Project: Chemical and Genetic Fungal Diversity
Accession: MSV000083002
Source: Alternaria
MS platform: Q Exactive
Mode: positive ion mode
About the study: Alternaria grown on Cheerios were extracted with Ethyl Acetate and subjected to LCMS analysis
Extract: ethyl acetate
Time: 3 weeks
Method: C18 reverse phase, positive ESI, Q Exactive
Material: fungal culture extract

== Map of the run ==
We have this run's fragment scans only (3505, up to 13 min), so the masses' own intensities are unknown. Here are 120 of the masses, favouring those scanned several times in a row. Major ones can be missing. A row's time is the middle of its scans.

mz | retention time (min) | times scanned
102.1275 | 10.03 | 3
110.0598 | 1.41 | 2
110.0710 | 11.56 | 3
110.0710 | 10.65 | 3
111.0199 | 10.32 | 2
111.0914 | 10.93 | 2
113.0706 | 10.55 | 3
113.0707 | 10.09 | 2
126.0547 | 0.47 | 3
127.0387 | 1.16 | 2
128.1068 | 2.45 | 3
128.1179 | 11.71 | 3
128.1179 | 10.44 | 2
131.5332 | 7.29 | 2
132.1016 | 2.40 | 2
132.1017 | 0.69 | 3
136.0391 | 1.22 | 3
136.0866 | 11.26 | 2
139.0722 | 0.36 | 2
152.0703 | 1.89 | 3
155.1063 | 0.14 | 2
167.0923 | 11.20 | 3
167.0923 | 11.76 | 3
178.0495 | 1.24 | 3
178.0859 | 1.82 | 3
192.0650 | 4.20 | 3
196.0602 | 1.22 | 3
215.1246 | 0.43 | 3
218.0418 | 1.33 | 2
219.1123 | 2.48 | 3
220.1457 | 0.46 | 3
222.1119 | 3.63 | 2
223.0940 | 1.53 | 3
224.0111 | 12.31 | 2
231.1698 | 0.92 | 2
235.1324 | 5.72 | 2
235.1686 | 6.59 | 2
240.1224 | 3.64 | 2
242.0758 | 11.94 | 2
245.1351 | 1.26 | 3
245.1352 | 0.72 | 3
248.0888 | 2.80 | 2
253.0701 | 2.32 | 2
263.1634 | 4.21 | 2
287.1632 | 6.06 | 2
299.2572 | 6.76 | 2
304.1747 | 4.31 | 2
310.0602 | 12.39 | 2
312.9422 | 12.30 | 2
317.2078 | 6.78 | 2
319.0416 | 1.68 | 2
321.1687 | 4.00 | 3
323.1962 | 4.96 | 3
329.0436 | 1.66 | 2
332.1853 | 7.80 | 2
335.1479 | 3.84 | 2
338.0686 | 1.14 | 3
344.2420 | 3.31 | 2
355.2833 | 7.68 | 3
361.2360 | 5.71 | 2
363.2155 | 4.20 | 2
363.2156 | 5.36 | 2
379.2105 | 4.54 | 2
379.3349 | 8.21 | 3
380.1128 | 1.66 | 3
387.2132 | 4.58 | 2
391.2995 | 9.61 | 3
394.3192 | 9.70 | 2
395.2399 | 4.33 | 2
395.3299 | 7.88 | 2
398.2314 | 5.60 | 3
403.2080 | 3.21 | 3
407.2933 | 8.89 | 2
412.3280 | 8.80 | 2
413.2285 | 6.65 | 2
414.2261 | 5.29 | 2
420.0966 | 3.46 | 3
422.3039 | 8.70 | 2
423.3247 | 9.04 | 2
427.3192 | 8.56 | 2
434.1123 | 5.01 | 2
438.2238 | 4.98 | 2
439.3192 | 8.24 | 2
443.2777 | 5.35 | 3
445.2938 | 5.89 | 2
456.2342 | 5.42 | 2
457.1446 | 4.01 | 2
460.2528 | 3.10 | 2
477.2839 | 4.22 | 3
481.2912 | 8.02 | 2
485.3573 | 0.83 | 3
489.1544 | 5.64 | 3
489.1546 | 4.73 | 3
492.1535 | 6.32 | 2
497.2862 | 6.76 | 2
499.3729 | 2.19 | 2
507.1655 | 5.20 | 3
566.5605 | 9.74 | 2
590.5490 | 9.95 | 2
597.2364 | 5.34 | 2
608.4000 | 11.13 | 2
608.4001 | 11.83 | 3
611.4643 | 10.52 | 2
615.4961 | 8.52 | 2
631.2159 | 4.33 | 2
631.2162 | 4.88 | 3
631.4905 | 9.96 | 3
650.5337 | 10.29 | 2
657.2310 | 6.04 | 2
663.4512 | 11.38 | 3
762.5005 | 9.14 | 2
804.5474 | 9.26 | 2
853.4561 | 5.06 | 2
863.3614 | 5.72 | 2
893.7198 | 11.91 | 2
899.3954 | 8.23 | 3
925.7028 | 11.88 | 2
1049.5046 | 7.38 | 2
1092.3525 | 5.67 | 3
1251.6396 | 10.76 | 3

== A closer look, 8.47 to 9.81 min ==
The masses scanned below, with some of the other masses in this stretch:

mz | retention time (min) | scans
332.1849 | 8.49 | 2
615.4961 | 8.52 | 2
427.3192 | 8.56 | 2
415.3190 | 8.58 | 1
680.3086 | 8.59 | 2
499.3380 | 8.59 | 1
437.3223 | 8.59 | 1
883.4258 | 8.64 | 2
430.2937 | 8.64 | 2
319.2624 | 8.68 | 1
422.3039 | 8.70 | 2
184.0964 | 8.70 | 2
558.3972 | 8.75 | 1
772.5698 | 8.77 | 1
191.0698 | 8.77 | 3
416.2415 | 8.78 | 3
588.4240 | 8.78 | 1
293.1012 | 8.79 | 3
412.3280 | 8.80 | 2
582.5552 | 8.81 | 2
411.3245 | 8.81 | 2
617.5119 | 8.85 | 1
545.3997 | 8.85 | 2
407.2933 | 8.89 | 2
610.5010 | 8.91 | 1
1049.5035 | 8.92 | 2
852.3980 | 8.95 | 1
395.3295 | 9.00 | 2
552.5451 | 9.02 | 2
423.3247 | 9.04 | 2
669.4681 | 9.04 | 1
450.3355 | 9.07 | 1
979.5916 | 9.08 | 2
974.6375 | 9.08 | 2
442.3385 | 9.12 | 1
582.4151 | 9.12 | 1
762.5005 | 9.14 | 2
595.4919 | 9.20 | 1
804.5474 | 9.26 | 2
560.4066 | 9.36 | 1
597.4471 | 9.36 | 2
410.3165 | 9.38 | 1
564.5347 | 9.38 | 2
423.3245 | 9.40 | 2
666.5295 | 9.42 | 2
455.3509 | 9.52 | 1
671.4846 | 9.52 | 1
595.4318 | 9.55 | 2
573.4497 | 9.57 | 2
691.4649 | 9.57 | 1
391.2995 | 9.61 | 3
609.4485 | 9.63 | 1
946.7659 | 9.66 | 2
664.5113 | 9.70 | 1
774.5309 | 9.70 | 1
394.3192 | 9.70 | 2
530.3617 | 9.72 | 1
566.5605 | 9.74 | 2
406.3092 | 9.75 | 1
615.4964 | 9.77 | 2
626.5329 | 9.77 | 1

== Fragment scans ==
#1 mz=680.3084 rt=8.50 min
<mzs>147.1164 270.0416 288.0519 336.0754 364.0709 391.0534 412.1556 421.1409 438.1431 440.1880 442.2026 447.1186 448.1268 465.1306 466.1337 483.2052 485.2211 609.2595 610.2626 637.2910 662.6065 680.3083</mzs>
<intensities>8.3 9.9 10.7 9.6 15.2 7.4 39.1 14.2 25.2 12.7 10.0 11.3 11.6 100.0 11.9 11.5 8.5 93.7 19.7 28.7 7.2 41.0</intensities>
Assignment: Small ions: 147.1164 C11H15+.

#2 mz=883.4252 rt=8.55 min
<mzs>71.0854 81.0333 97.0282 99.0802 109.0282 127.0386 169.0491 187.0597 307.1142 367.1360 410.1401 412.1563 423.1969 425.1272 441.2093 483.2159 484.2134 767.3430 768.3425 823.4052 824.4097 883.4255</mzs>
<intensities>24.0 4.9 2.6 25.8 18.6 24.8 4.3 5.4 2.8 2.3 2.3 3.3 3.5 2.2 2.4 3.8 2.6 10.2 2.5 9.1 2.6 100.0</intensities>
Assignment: C42H68NaO18+; most likely C42H68O18 as [M+Na]+. No structure assigned. Confidence 0.77.
Peak formulas, by exact mass:
- 71.0854 C5H11+
- 81.0333 C5H5O+
- 97.0282 C5H5O2+
- 99.0802 C6H11O+
- 109.0282 C6H5O2+
- 127.0386 C6H7O3+
- 169.0491 C8H9O4+
- 187.0597 C8H11O5+
- 307.1142 C14H20NaO6+
- 367.1360 C16H24NaO8+
- 423.1969 C20H32NaO8+
- 425.1272 C16H25O13+
- 483.2159 C31H31O5+
- 767.3430 C36H56NaO16+
- 823.4052 C40H64NaO16+ (loss of C2H4O2)
- 883.4255 C42H68NaO18+ (precursor)

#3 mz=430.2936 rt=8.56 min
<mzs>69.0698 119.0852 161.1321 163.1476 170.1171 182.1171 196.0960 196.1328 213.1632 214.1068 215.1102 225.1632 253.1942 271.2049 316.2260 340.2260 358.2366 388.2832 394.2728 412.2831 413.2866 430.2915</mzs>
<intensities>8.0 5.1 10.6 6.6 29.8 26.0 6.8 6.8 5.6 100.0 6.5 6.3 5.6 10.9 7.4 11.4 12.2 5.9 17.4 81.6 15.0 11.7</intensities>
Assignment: C26H39NO4, [M+H]+, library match (level 2). SMILES C1C(C)CC(C)C2C1C=CC(C1(C)OC1C)C2C(=O)c1c(O)c(C(C)CC)n(C)c1O.
Peak formulas, by exact mass:
- 69.0698 C5H9+
- 119.0852 C9H11+
- 161.1321 C12H17+
- 163.1476 C12H19+
- 170.1171 C9H16NO2+ (*c1c(O)c(C(C)CC)n(C)c1O)
- 182.1171 C10H16NO2+
- 196.0960 C10H14NO3+ (*C(=O)c1c(O)c(C(C)CC)n(C)c1O)
- 196.1328 C11H18NO2+
- 213.1632 C16H21+
- 214.1068 C10H16NO4+
- 225.1632 C17H21+
- 316.2260 C20H30NO2+
- 340.2260 C22H30NO2+ (loss of C4H10O2)
- 358.2366 C22H32NO3+ (*C1C=CC2CC(C)CC(C)C2C1C(=O)c1c(O)c(C(C)CC)n(C)c1O)
- 388.2832 C24H38NO3+ (loss of C2H2O)
- 394.2728 C26H36NO2+ (loss of 2 H2O)
- 412.2831 C26H38NO3+ (loss of H2O)
- 430.2915 C26H40NO4+ (precursor)

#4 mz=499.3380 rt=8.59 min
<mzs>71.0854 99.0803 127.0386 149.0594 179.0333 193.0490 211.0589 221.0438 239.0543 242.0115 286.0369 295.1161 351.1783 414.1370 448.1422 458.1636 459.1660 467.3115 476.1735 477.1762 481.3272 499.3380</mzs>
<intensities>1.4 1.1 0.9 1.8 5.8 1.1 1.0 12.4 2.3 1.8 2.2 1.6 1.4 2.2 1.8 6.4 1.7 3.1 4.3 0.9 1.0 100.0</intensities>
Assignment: Best ion formula, uncertain: C29H48NaO5+. A better scan would help confirm this.

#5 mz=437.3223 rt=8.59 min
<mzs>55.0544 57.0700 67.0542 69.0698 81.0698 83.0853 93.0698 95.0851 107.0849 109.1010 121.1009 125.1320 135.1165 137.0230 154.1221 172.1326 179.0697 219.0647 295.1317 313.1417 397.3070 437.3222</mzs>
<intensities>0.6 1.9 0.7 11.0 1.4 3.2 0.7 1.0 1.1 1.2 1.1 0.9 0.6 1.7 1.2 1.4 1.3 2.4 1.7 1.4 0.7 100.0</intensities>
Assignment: Best ion formula, uncertain: C24H46NaO5+. A better scan would help confirm this. Confidence 0.79.
Peak formulas, by exact mass:
- 55.0544 C4H7+
- 57.0700 C4H9+
- 67.0542 C5H7+
- 69.0698 C5H9+
- 81.0698 C6H9+
- 83.0853 C6H11+
- 93.0698 C7H9+
- 95.0851 C7H11+
- 107.0849 C8H11+
- 109.1010 C8H13+
- 125.1320 C9H17+
- 135.1165 C10H15+
- 437.3222 C24H46NaO5+ (precursor)

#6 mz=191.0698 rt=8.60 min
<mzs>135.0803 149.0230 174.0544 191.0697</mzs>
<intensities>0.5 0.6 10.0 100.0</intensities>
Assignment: Reads as calcium adduct ion (CaC5H15N2O3+). Confidence 0.62.

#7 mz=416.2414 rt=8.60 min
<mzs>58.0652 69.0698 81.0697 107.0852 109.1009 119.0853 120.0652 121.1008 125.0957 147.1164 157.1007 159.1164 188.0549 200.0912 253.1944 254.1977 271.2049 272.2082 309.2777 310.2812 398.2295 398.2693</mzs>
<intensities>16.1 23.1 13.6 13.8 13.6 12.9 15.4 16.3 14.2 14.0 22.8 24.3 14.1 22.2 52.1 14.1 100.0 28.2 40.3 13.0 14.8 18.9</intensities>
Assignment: C24H34NO5+; most likely C24H33NO5 as [M+H]+. No structure assigned. Confidence 0.89.
Peak formulas, by exact mass:
- 58.0652 C3H8N+
- 69.0698 C5H9+
- 81.0697 C6H9+
- 107.0852 C8H11+
- 109.1009 C8H13+
- 119.0853 C9H11+
- 120.0652 C4H10NO3+
- 125.0957 C8H13O+
- 147.1164 C11H15+
- 157.1007 C12H13+
- 159.1164 C12H15+
- 188.0549 C7H10NO5+
- 200.0912 C9H14NO4+
- 253.1944 C19H25+
- 271.2049 C19H27O+

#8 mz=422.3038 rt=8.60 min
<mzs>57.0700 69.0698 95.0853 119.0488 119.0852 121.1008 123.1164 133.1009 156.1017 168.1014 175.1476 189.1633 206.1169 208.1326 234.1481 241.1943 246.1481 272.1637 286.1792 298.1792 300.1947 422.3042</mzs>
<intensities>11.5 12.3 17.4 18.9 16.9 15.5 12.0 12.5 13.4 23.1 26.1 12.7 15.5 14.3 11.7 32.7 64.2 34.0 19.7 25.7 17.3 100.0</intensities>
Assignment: Best ion formula, uncertain: C28H40NO2+. Confidence 0.77.
Peak formulas, by exact mass:
- 57.0700 C4H9+
- 69.0698 C5H9+
- 95.0853 C7H11+
- 119.0488 C8H7O+
- 119.0852 C9H11+
- 123.1164 C9H15+
- 133.1009 C10H13+
- 156.1017 C8H14NO2+
- 168.1014 C9H14NO2+
- 175.1476 C13H19+
- 189.1633 C14H21+
- 206.1169 C12H16NO2+
- 208.1326 C12H18NO2+
- 234.1481 C14H20NO2+
- 241.1943 C18H25+
- 246.1481 C15H20NO2+
- 272.1637 C17H22NO2+
- 286.1792 C18H24NO2+
- 298.1792 C19H24NO2+
- 300.1947 C19H26NO2+
- 422.3042 C28H40NO2+ (precursor)

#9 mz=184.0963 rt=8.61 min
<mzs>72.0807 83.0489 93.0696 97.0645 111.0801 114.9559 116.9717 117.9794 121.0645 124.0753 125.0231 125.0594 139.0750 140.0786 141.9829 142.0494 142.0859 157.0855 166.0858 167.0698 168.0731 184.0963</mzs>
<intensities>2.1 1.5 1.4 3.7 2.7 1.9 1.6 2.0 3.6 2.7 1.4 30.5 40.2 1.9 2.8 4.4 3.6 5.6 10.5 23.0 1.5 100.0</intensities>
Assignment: C9H14NO3+; most likely C9H13NO3 as [M+H]+. No structure assigned. Confidence 0.92.
Peak formulas, by exact mass:
- 72.0807 C4H10N+
- 97.0645 C6H9O+ (loss of C3H5NO2)
- 111.0801 C7H11O+ (loss of C2H3NO2)
- 121.0645 C8H9O+ (loss of CH5NO2)
- 124.0753 C7H10NO+ (loss of C2H4O2)
- 125.0594 C7H9O2+ (loss of C2H5NO)
- 139.0750 C8H11O2+ (loss of CH3NO)
- 142.0494 C6H8NO3+ (loss of C3H6)
- 142.0859 C7H12NO2+ (loss of C2H2O)
- 157.0855 C8H13O3+ (loss of HCN)
- 166.0858 C9H12NO2+ (loss of H2O)
- 167.0698 C9H11O3+ (loss of NH3)
- 184.0963 C9H14NO3+ (precursor)
Structure candidates for C9H13NO3 [M+H]+, most likely first:
- 3-Aipta, CC(=O)C1=C(O)C(C(C)C)NC1=O 0.15
- none of these 0.85

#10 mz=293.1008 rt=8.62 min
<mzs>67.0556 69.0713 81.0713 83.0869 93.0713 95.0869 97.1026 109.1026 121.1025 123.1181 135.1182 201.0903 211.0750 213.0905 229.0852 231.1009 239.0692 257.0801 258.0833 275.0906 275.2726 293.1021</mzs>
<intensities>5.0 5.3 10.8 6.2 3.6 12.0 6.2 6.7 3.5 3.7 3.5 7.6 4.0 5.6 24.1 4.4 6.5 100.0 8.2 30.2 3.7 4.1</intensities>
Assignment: [M+H]+ of C15H16O6, probably Altenuene, COc1cc(O)c2c(c1)C1=CC(O)C(O)CC1(C)OC2=O. Confidence 0.90.
Peak formulas, by exact mass:
- 201.0903 C13H13O2+ (loss of C2H4O4)
- 211.0750 C14H11O2+
- 213.0905 C14H13O2+ (loss of CH4O4)
- 229.0852 C14H13O3+ (loss of CH2O2 + H2O)
- 231.1009 C14H15O3+ (loss of CH2O3)
- 239.0692 C15H11O3+ (loss of 3 H2O)
- 257.0801 C15H13O4+ (loss of 2 H2O)
- 275.0906 C15H15O5+ (loss of H2O)
- 293.1021 C15H17O6+ (precursor)
Structure candidates for C15H16O6 [M+H]+, most likely first:
- Altenuene, COc1cc(O)c2c(c1)C1=CC(O)C(O)CC1(C)OC2=O 0.90
- none of these 0.10

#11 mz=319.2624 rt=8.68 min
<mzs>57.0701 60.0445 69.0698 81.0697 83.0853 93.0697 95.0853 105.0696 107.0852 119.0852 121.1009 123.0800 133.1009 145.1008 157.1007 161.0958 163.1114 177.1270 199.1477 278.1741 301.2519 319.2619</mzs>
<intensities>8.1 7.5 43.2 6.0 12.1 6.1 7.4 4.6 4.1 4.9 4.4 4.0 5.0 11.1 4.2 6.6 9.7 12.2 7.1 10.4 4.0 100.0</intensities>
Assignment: The ion is C21H35O2+. Confidence 0.99.
Peak formulas, by exact mass:
- 57.0701 C4H9+
- 69.0698 C5H9+
- 81.0697 C6H9+
- 83.0853 C6H11+
- 93.0697 C7H9+
- 95.0853 C7H11+
- 105.0696 C8H9+
- 107.0852 C8H11+
- 119.0852 C9H11+
- 123.0800 C8H11O+
- 133.1009 C10H13+
- 145.1008 C11H13+
- 157.1007 C12H13+
- 161.0958 C11H13O+
- 163.1114 C11H15O+
- 177.1270 C12H17O+
- 301.2519 C21H33O+ (loss of H2O)
- 319.2619 C21H35O2+ (precursor)

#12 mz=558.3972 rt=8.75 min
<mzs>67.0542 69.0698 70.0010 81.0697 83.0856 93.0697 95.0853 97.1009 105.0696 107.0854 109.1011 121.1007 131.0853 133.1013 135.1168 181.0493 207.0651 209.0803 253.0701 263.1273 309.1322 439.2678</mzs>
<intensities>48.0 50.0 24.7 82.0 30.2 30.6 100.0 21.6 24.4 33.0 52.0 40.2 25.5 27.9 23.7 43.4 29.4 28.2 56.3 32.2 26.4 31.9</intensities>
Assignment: C30H56NO8+; most likely C30H52O8 as [M+NH4]+. No structure assigned. Confidence 0.91. Class: Carboxylic acids and derivatives.
Peak formulas, by exact mass:
- 67.0542 C5H7+
- 69.0698 C5H9+
- 81.0697 C6H9+
- 83.0856 C6H11+
- 93.0697 C7H9+
- 95.0853 C7H11+
- 97.1009 C7H13+
- 105.0696 C8H9+
- 107.0854 C8H11+
- 109.1011 C8H13+
- 131.0853 C10H11+
- 133.1013 C10H13+
- 135.1168 C10H15+
- 181.0493 C9H9O4+
- 207.0651 C11H11O4+
- 209.0803 C11H13O4+
- 253.0701 C12H13O6+
- 263.1273 C15H19O4+

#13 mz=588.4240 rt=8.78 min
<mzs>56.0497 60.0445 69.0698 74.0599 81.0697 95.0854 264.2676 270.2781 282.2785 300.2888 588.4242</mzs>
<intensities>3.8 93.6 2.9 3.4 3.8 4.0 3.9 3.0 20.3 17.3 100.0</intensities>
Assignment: Best ion formula, uncertain: C35H58NO6+. Confidence 0.81.
Peak formulas, by exact mass:
- 56.0497 C3H6N+
- 60.0445 C2H6NO+
- 81.0697 C6H9+
- 95.0854 C7H11+
- 264.2676 C18H34N+
- 282.2785 C18H36NO+
- 300.2888 C18H38NO2+
- 588.4242 C35H58NO6+ (precursor)

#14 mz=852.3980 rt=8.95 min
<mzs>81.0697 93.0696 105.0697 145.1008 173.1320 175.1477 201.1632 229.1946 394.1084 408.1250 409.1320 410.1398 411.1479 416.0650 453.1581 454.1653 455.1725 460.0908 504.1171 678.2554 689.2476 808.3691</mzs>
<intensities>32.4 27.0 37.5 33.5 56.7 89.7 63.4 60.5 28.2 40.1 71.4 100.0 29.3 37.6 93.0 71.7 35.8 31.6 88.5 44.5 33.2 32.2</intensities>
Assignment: Small ions: 173.1320 C13H17+, 145.1008 C11H13+, 105.0697 C8H9+, 93.0696 C7H9+, 81.0697 C6H9+.

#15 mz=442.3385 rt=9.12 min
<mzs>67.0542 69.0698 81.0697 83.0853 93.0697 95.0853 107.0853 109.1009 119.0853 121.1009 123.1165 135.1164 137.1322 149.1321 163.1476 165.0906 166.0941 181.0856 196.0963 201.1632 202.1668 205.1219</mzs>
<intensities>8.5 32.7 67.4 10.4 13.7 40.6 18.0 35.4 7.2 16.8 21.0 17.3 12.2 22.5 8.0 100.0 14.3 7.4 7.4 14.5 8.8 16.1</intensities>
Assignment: Best ion formula, uncertain: C29H45O3+. The selected precursor is its M+1 isotope peak. Confidence 0.89.

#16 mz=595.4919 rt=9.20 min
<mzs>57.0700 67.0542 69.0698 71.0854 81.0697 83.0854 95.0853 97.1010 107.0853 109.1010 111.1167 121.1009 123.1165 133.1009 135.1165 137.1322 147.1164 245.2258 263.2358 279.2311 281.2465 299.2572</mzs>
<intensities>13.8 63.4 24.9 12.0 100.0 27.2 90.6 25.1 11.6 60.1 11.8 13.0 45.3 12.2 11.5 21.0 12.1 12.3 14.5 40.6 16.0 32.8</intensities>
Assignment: Best ion formula, uncertain: C36H67O6+. Confidence 0.81.
Peak formulas, by exact mass:
- 57.0700 C4H9+
- 67.0542 C5H7+
- 69.0698 C5H9+
- 71.0854 C5H11+
- 81.0697 C6H9+
- 83.0854 C6H11+
- 95.0853 C7H11+
- 97.1010 C7H13+
- 107.0853 C8H11+
- 109.1010 C8H13+
- 111.1167 C8H15+
- 123.1165 C9H15+
- 133.1009 C10H13+
- 135.1165 C10H15+
- 137.1322 C10H17+
- 147.1164 C11H15+
- 245.2258 C18H29+
- 263.2358 C18H31O+
- 279.2311 C18H31O2+
- 281.2465 C18H33O2+
- 299.2572 C18H35O3+

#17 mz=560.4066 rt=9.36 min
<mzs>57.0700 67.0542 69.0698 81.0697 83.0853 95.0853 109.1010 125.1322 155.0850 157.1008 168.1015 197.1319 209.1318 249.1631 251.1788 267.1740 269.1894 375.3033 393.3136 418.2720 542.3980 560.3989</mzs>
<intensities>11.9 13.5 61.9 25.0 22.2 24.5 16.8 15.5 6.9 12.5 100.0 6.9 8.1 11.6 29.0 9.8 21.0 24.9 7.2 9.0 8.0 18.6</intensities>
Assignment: Candidate ion formulas, none certain: C37H54NO3+ 0.53. Under C37H54NO3+: assigned product ions: 542.3980 C37H52NO2+, 418.2720 C28H36NO2+, 393.3136 C28H41O+, 375.3033 C28H39+, 269.1894 C19H25O+, 267.1740 C19H23O+, 251.1788 C19H23+, 249.1631 C19H21+, 209.1318 C16H17+, 197.1319 C15H17+, 168.1015 C9H14NO2+, 157.1008 C12H13+, 155.0850 C12H11+, 125.1322 C9H17+, 109.1010 C8H13+, 95.0853 C7H11+, 83.0853 C6H11+, 81.0697 C6H9+, 69.0698 C5H9+, 67.0542 C5H7+, 57.0700 C4H9+.

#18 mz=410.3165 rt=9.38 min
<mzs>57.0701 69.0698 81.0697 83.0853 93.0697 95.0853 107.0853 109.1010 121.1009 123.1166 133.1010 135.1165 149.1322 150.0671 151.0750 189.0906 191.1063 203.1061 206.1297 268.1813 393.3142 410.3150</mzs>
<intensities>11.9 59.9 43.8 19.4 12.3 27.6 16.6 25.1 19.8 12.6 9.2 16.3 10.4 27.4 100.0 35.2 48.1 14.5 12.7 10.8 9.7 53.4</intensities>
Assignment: Formula only (level 4): ion C28H42O2+; adduct uncertain.
Peak formulas, by exact mass:
- 57.0701 C4H9+
- 69.0698 C5H9+
- 81.0697 C6H9+
- 83.0853 C6H11+
- 93.0697 C7H9+
- 95.0853 C7H11+
- 107.0853 C8H11+
- 109.1010 C8H13+
- 123.1166 C9H15+
- 133.1010 C10H13+
- 135.1165 C10H15+
- 149.1322 C11H17+
- 150.0671 C9H10O2+•
- 151.0750 C9H11O2+
- 189.0906 C12H13O2+
- 191.1063 C12H15O2+
- 203.1061 C13H15O2+
- 206.1297 C13H18O2+•
- 268.1813 C19H24O+•
- 393.3142 C28H41O+ (loss of HO)
- 410.3150 C28H42O2+ (precursor)

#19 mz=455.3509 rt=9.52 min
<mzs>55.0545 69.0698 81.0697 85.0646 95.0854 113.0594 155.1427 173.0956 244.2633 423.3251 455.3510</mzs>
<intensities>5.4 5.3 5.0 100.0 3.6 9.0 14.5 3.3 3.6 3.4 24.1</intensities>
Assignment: The ion is C30H47O3+. Confidence 0.99.
Peak formulas, by exact mass:
- 55.0545 C4H7+
- 69.0698 C5H9+
- 81.0697 C6H9+
- 85.0646 C5H9O+
- 113.0594 C6H9O2+
- 155.1427 C10H19O+
- 455.3510 C30H47O3+ (precursor)

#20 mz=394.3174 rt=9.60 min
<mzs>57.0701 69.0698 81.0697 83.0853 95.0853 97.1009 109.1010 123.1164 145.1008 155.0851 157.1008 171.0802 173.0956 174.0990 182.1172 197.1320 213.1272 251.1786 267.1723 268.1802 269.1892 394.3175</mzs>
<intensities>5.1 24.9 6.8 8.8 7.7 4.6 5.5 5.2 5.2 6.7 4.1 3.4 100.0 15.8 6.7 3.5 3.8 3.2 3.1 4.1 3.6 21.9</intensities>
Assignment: The ion is C28H41O+. The selected precursor is its M+1 isotope peak. Confidence 0.95.

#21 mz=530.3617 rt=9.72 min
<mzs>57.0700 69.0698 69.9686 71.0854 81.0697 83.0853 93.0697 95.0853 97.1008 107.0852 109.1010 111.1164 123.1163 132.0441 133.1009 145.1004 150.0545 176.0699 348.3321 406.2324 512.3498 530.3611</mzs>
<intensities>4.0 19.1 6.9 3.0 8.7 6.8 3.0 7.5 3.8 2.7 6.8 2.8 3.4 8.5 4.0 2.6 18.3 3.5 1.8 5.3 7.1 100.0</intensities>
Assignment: Level 4: C35H48NO3+.
Peak formulas, by exact mass:
- 57.0700 C4H9+
- 69.0698 C5H9+
- 71.0854 C5H11+
- 81.0697 C6H9+
- 83.0853 C6H11+
- 93.0697 C7H9+
- 95.0853 C7H11+
- 97.1008 C7H13+
- 107.0852 C8H11+
- 109.1010 C8H13+
- 111.1164 C8H15+
- 123.1163 C9H15+
- 132.0441 C8H6NO+
- 133.1009 C10H13+
- 145.1004 C11H13+
- 150.0545 C8H8NO2+
- 176.0699 C10H10NO2+
- 512.3498 C35H46NO2+ (loss of H2O)
- 530.3611 C35H48NO3+ (precursor)

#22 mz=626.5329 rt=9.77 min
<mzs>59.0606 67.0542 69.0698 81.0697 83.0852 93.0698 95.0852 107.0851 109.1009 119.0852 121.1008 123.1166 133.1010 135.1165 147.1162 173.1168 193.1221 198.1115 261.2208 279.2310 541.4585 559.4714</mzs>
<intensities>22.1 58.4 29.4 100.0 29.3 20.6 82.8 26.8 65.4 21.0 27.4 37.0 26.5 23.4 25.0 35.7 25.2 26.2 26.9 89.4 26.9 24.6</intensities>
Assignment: The ion is C37H72NO6+. Confidence 0.99.
Peak formulas, by exact mass:
- 67.0542 C5H7+
- 69.0698 C5H9+
- 81.0697 C6H9+
- 83.0852 C6H11+
- 93.0698 C7H9+
- 95.0852 C7H11+
- 107.0851 C8H11+
- 109.1009 C8H13+
- 119.0852 C9H11+
- 123.1166 C9H15+
- 133.1010 C10H13+
- 135.1165 C10H15+
- 147.1162 C11H15+
- 173.1168 C9H17O3+
- 193.1221 C12H17O2+
- 198.1115 C10H16NO3+
- 261.2208 C18H29O+
- 279.2310 C18H31O2+
- 541.4585 C36H61O3+
- 559.4714 C36H63O4+

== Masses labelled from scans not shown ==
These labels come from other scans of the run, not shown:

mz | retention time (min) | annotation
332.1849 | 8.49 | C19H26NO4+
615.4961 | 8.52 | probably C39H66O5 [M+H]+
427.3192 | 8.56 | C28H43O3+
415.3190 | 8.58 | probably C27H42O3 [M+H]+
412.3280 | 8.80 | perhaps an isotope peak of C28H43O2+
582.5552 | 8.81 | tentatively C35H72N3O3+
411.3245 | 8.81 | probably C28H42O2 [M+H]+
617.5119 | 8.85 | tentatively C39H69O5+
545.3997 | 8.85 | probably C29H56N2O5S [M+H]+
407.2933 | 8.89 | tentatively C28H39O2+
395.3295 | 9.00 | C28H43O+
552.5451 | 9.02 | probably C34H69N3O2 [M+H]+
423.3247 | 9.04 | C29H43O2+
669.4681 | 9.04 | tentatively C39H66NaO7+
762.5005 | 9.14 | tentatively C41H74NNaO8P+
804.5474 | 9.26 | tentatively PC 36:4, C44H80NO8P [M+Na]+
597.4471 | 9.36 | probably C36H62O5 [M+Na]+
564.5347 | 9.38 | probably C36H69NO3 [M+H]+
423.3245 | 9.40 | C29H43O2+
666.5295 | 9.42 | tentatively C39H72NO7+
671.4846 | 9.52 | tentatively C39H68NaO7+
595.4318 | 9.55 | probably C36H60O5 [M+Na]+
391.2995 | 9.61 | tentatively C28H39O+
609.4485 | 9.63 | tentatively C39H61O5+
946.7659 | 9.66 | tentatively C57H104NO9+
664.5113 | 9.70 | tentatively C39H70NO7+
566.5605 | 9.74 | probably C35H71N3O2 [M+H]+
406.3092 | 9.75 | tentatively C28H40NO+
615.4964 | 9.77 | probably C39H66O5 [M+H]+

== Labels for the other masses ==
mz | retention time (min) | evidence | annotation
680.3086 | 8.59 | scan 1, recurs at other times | unknown (perhaps background, or a peak's tail)
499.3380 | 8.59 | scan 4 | tentatively C29H48NaO5+
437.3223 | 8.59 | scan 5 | tentatively C24H46NaO5+
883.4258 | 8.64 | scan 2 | probably C42H68O18 [M+Na]+
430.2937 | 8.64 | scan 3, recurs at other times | putatively CCC(C)c1c(O)c(C(=O)C2C3C(C)CC(C)CC3C=CC2C2(C)OC2C)c(O)n1C, C26H39NO4 [M+H]+ (perhaps background, or a peak's tail)
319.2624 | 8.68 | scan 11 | C21H35O2+
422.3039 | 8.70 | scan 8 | tentatively C28H40NO2+
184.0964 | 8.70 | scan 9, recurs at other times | probably C9H13NO3 [M+H]+ (perhaps background, or a peak's tail)
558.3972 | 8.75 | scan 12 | probably C30H52O8 [M+NH4]+
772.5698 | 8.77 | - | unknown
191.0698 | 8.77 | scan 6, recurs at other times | probably a calcium adduct ion (perhaps background, or a peak's tail)
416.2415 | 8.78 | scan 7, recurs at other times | probably C24H33NO5 [M+H]+ (perhaps background, or a peak's tail)
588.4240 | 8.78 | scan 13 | tentatively C35H58NO6+
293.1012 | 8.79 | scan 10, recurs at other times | likely Altenuene, C15H16O6 [M+H]+ (perhaps background, or a peak's tail)
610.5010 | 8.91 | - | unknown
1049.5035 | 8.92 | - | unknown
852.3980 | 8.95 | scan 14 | unknown
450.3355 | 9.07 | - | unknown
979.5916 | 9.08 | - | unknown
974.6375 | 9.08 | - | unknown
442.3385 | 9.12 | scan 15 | perhaps an isotope peak of C29H45O3+
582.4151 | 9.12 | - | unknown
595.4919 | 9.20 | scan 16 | tentatively C36H67O6+
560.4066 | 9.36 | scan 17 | unknown
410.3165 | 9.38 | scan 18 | C28H42O2+
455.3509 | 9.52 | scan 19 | C30H47O3+
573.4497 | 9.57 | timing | probably [M+H]+ of the molecule that gives 595.4318 (C36H60O5)
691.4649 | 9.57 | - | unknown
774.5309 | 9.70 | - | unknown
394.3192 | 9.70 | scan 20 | perhaps an isotope peak of C28H41O+
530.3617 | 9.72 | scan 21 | C35H48NO3+
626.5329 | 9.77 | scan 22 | C37H72NO6+

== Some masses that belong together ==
- At 9.55 min, 2 masses probably come from one molecule, C36H60O5: 595.4318 [M+Na]+ and 573.4497 [M+H]+.